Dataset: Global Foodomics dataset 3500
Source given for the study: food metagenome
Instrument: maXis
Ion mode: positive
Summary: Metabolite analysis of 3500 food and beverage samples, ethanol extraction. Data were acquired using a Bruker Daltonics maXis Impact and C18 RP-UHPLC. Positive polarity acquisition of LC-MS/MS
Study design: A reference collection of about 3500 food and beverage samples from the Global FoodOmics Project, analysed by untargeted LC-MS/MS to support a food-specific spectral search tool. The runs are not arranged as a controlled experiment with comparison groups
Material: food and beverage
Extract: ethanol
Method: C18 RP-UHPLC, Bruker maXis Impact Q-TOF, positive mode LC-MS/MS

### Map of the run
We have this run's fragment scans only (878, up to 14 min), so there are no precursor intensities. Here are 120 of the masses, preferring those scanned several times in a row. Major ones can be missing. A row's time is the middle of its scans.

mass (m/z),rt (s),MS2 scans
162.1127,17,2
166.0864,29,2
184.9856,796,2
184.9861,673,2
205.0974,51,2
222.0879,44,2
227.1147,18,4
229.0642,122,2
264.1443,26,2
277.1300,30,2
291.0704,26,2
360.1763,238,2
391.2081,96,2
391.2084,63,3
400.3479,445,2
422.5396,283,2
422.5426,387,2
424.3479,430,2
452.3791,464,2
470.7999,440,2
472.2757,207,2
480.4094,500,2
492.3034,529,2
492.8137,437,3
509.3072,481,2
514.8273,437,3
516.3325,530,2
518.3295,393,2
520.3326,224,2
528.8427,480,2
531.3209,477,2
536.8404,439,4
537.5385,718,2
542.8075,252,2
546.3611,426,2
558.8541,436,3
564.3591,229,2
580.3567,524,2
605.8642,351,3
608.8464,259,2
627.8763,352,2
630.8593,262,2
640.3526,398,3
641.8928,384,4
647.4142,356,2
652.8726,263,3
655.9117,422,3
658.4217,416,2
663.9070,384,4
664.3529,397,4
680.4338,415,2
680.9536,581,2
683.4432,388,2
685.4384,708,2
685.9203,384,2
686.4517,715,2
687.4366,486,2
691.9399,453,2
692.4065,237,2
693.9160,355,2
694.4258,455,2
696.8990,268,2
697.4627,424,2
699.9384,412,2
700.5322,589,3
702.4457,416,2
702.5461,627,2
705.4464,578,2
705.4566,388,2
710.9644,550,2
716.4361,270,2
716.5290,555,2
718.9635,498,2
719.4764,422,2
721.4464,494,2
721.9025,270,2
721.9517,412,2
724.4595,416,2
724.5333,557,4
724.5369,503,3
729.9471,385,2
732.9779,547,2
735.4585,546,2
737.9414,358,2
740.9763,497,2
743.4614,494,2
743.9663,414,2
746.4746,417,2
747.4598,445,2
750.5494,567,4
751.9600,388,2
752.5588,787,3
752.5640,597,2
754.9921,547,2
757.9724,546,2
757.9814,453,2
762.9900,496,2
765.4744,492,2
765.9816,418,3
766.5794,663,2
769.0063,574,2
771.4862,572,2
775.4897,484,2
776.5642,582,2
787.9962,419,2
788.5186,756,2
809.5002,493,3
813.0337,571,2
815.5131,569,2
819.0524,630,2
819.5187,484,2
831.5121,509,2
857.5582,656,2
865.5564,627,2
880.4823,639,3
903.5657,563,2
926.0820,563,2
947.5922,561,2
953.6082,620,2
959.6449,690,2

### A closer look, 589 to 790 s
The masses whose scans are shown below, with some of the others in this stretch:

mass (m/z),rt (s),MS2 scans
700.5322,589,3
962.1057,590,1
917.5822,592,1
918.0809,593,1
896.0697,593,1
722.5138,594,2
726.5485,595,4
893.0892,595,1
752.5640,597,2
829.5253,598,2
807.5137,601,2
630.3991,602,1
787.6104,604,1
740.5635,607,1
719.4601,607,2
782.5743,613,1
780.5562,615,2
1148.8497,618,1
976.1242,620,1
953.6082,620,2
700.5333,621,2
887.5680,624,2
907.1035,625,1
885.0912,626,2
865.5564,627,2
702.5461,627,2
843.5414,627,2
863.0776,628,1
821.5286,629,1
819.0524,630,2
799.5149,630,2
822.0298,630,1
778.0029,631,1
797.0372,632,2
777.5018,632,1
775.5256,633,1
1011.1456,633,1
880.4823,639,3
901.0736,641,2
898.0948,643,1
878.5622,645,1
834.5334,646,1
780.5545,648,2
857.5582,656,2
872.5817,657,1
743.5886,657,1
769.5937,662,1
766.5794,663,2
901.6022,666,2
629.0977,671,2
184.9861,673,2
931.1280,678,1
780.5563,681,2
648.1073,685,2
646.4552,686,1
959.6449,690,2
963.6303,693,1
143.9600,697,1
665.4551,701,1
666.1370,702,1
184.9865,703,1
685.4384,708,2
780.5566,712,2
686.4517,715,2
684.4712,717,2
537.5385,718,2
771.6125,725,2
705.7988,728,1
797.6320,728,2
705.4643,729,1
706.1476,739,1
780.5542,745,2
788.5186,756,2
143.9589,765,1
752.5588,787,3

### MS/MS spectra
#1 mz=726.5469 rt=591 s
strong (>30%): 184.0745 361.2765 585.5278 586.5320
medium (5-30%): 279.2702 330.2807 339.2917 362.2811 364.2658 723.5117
Composition C41H77NO7P+; not identified further. Confidence 0.98. Likely class: Glycerophospholipids.
Peaks:
279.2702: C19H35O+
330.2807: C22H36NO+
339.2917: C21H39O3+
361.2765: C23H37O3+
585.5278: C39H69O3+

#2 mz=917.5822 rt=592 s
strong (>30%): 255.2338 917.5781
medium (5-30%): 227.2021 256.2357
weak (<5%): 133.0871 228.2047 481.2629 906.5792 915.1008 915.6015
Tentative composition C47H86N2O13P+. This ion alone may not settle the call. Confidence 0.70.
Peaks:
227.2021: C14H27O2+
255.2338: C16H31O2+
917.5781: precursor

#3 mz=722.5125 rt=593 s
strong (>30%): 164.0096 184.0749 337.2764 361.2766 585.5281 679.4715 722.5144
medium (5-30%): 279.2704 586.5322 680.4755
Tentative composition C39H74NNaO7P+. Confidence 0.89. Likely class: Glycerophospholipids.
Peaks:
279.2704: C19H35O+
337.2764: C21H37O3+
361.2766: C23H37O3+
585.5281: C37H70NaO3+
679.4715: C37H69NaO7P+ (C2H5N lost)
722.5144: precursor

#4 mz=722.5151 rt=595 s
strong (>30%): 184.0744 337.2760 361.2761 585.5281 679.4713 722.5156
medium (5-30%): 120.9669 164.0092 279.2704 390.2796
Tentative composition C39H74NNaO7P+. Confidence 0.69. Likely class: Glycerophospholipids.
Peaks:
120.9669: C2H2O4P+
279.2704: C19H35O+
337.2760: C21H37O3+
585.5281: C37H70NaO3+
679.4713: C37H69NaO7P+ (C2H5N lost)
722.5156: precursor

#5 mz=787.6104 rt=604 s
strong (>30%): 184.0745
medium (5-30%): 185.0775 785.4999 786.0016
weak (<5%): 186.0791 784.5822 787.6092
Tentative composition C44H85NO8P+. The selected precursor is its M+1 isotope peak. Confidence 0.53.

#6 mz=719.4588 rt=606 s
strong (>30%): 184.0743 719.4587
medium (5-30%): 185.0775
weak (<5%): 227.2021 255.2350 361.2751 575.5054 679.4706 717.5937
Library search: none. Formula candidates: C39H69NaO8P+ 0.23.

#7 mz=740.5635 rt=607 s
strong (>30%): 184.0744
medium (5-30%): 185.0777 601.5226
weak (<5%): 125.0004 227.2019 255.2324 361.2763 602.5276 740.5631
Level 3: PC O-34:4 | C42H78NO7P | [M+H]+.
Peaks:
601.5226: C39H69O4+
740.5631: precursor

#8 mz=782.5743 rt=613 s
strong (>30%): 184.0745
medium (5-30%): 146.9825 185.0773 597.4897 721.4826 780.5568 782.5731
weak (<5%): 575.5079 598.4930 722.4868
Tentative composition C44H81NO8P+. Confidence 0.70.
Peaks:
146.9825: C4H4O4P+
575.5079: C37H67O4+
782.5731: precursor

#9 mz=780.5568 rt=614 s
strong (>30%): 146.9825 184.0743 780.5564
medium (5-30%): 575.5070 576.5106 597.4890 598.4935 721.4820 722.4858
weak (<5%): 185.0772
Tentative composition C42H80NNaO8P+. Confidence 0.62. Likely class: Glycerophospholipids.
Peaks:
721.4820: C39H71NaO8P+ (C3H9N lost)
780.5564: precursor

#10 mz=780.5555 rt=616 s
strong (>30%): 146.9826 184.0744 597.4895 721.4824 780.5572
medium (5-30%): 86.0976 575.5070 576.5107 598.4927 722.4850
Tentative composition C42H80NNaO8P+. Confidence 0.62. Likely class: Glycerophospholipids.
Peaks:
86.0976: C5H12N+
721.4824: C39H71NaO8P+ (C3H9N lost)
780.5572: precursor

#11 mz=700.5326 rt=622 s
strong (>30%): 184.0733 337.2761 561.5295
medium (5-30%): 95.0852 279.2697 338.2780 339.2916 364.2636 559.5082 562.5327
Composition C39H75NO7P+; not identified further. Confidence 1.00. Likely class: Glycerophospholipids.
Peaks:
95.0852: C7H11+
184.0733: C5H15NO4P+
279.2697: C19H35O+
337.2761: C21H37O3+
339.2916: C21H39O3+
559.5082: C37H67O3+
561.5295: C37H69O3+

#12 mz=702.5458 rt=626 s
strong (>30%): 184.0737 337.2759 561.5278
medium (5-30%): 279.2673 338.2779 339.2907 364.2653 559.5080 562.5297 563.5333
Composition C39H77NO7P+; not identified further. Confidence 0.99. Likely class: Glycerophospholipids.
Peaks:
184.0737: C5H15NO4P+
279.2673: C19H35O+
337.2759: C21H37O3+
339.2907: C21H39O3+
559.5080: C37H67O3+
561.5278: C37H69O3+

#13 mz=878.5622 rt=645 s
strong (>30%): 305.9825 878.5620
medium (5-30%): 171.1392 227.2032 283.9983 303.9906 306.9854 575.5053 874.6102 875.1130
A weak lead: PC 44:12, C52H80NO8P, [M+H]+. This scan alone may not settle the call. Confidence 0.51.
Peaks:
171.1392: C10H19O2+
227.2032: C14H27O2+
283.9983: C10H7NO7P+
575.5053: C37H67O4+
878.5620: precursor

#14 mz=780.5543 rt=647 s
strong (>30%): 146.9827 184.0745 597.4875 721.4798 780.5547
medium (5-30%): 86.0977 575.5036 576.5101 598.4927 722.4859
Composition C42H80NNaO8P+; not identified further. Confidence 0.98.
Peaks:
86.0977: C5H12N+
721.4798: C39H71NaO8P+ (C3H9N lost)
780.5547: precursor

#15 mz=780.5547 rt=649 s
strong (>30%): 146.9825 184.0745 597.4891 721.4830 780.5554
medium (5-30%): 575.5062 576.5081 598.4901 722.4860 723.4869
Tentative composition C42H80NNaO8P+. Confidence 0.62.
Peaks:
721.4830: C39H71NaO8P+ (C3H9N lost)
780.5554: precursor

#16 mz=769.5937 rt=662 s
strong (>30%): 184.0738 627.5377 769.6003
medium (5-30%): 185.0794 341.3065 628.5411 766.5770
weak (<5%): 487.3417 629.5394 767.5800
Likely the lipid SM 38:4;O3 (C43H81N2O7P, [M+H]+). Confidence 0.75.

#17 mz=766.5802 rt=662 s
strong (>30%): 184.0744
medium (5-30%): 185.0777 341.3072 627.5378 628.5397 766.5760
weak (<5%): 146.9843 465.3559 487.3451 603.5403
Tentative composition C44H81NO7P+. Confidence 0.87. Likely class: Glycerophospholipids.
Peaks:
341.3072: C21H41O3+
603.5403: C39H71O4+
627.5378: C41H71O4+
628.5397: C37H75NO4P+
766.5760: precursor

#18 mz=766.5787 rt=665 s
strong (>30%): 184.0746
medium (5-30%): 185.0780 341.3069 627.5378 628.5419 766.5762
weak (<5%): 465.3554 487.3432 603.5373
Level 3: PC O-36:5 | C44H80NO7P | [M+H]+.
Peaks:
341.3069: C21H41O3+
627.5378: C41H71O4+
766.5762: precursor

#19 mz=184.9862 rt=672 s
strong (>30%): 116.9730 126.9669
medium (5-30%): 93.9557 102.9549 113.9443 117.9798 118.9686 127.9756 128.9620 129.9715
Likely inorganic or metal-containing ion. Confidence 0.80.

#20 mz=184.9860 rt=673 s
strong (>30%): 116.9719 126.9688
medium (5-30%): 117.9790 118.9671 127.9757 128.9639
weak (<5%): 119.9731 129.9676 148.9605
Likely inorganic or metal-containing ion. Confidence 0.80.

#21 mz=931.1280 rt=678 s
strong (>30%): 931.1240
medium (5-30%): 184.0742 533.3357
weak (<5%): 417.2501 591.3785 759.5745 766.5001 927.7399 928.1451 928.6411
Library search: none. No formula scored well.

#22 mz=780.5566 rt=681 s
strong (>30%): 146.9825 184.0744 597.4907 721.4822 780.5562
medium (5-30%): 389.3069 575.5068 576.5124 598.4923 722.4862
A weak lead: PC 36:5, C44H78NO8P, [M+H]+. Confidence 0.58.
Peaks:
146.9825: C4H4O4P+
389.3069: C25H41O3+
575.5068: C37H67O4+
721.4822: C41H70O8P+ (C3H9N lost)
780.5562: precursor

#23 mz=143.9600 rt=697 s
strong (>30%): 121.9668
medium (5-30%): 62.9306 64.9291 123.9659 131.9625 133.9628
Likely inorganic or metal-containing ion. Confidence 0.80.

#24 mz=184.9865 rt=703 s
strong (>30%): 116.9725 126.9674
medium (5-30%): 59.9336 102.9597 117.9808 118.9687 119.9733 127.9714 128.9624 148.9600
Likely inorganic or metal-containing ion. Confidence 0.80.

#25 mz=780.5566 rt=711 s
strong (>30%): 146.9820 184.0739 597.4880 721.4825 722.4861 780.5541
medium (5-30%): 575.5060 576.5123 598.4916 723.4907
A weak lead: PC 36:5, C44H78NO8P, [M+H]+. Confidence 0.58.
Peaks:
575.5060: C37H67O4+
721.4825: C41H70O8P+ (C3H9N lost)
780.5541: precursor

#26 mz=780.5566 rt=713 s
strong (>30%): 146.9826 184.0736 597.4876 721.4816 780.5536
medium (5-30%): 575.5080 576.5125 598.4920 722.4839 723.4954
A weak lead: PC 36:5, C44H78NO8P, [M+H]+. Confidence 0.58.
Peaks:
146.9826: C4H4O4P+
184.0736: C5H15NO4P+
575.5080: C37H67O4+
721.4816: C41H70O8P+ (C3H9N lost)
723.4954: C41H72O8P+ (C3H7N lost)
780.5536: precursor

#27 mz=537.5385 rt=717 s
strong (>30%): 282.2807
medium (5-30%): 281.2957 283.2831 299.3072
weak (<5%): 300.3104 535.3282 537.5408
Tentatively N-[2-(hexadecanoylamino)ethyl]hexadecanamide, CCCCCCCCCCCCCCCC(=O)NCCNC(=O)CCCCCCCCCCCCCCC or a related isomer (C34H68N2O2, [M+H]+). Confidence 0.68.
Peaks:
281.2957: C18H37N2+
282.2807: C18H36NO+
299.3072: C18H39N2O+
537.5408: precursor

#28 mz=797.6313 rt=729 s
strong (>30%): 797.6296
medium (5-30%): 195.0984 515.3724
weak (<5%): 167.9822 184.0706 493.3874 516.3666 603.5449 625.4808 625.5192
Tentative composition C48H86NaO7+.
Peaks:
195.0984: C9H16NaO3+
603.5449: C41H72NaO+
625.4808: C38H66NaO5+
797.6296: precursor

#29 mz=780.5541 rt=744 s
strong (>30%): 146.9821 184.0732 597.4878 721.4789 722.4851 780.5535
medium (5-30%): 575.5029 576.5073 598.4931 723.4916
A weak lead: PC 34:2, C42H80NO8P, [M+Na]+. Confidence 0.50.
Peaks:
146.9821: C2H5NaO4P+
721.4789: C39H71NaO8P+ (C3H9N lost)
723.4916: C39H73NaO8P+ (C3H7N lost)
780.5535: precursor

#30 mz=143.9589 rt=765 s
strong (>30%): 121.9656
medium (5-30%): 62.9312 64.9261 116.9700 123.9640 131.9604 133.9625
Likely inorganic or metal-containing ion. Confidence 0.80.

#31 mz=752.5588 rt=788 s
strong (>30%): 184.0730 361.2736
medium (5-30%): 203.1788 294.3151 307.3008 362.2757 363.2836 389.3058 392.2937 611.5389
Composition C43H79NO7P+; not identified further. Confidence 0.99. Likely class: Glycerophospholipids.
Peaks:
184.0730: C5H15NO4P+
203.1788: C15H23+
294.3151: C20H40N+
307.3008: C21H39O+
361.2736: C23H37O3+
389.3058: C25H41O3+
611.5389: C41H71O3+

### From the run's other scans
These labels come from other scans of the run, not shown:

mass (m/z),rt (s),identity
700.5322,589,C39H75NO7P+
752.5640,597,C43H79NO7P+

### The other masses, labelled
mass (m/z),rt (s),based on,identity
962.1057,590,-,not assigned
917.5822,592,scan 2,tentatively C47H86N2O13P+
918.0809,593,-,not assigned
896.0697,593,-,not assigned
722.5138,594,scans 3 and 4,tentatively C39H74NNaO7P+
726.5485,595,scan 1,C41H77NO7P+
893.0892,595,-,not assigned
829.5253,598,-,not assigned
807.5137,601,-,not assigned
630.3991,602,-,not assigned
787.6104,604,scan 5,perhaps an isotope peak of C44H85NO8P+
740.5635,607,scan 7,"PC O-34:4, C42H78NO7P [M+H]+"
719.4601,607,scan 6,not assigned
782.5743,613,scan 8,tentatively C44H81NO8P+
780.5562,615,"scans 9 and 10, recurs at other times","tentatively C42H80NNaO8P+ (perhaps background, or a peak's tail)"
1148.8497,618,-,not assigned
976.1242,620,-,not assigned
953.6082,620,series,"likely a PEG-type polymer or detergent, in a series 44.026 Da apart in neutral mass"
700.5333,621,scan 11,C39H75NO7P+
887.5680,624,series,"likely a PEG-type polymer or detergent, in a series 44.026 Da apart in neutral mass"
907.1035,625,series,"likely a PEG-type polymer or detergent, in a series 44.026 Da apart in neutral mass"
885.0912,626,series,"likely a PEG-type polymer or detergent, in a series 44.026 Da apart in neutral mass"
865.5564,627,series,"likely a PEG-type polymer or detergent, in a series 44.026 Da apart in neutral mass"
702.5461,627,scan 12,C39H77NO7P+
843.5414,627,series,"likely a PEG-type polymer or detergent, in a series 44.026 Da apart in neutral mass"
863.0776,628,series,"likely a PEG-type polymer or detergent, in a series 44.026 Da apart in neutral mass"
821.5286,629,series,"likely a PEG-type polymer or detergent, in a series 44.026 Da apart in neutral mass"
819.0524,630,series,"likely a PEG-type polymer or detergent, in a series 44.026 Da apart in neutral mass"
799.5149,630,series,"likely a PEG-type polymer or detergent, in a series 44.026 Da apart in neutral mass"
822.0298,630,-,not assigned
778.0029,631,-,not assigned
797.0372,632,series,"likely a PEG-type polymer or detergent, in a series 44.026 Da apart in neutral mass"
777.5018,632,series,"likely a PEG-type polymer or detergent, in a series 44.026 Da apart in neutral mass"
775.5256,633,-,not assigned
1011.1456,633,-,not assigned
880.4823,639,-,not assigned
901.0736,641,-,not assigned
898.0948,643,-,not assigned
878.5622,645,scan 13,"tentatively PC 44:12, C52H80NO8P [M+H]+"
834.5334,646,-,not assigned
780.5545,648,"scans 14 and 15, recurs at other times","C42H80NNaO8P+ (perhaps background, or a peak's tail)"
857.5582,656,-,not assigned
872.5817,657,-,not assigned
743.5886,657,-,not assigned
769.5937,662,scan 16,"likely SM 38:4;O3, C43H81N2O7P [M+H]+"
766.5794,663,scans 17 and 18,"PC O-36:5, C44H80NO7P [M+H]+"
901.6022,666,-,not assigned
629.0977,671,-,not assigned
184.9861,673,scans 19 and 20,probably an inorganic or metal-containing ion
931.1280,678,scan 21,not assigned
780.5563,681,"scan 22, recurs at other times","tentatively PC 36:5, C44H78NO8P [M+H]+ (perhaps background, or a peak's tail)"
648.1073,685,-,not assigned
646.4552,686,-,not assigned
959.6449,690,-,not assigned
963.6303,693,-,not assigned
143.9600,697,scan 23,probably an inorganic or metal-containing ion
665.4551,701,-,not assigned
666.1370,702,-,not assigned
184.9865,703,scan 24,probably an inorganic or metal-containing ion
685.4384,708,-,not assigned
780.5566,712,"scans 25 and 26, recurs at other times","tentatively PC 36:5, C44H78NO8P [M+H]+ (perhaps background, or a peak's tail)"
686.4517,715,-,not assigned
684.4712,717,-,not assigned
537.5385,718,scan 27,"tentatively N-[2-(hexadecanoylamino)ethyl]hexadecanamide or an isomer, C34H68N2O2 [M+H]+, usually a lab contaminant"
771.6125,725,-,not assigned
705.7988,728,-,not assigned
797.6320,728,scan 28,tentatively C48H86NaO7+
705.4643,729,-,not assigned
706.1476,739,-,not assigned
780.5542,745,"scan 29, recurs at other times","tentatively PC 34:2, C42H80NO8P [M+Na]+ (perhaps background, or a peak's tail)"
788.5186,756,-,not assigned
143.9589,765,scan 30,probably an inorganic or metal-containing ion
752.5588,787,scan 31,C43H79NO7P+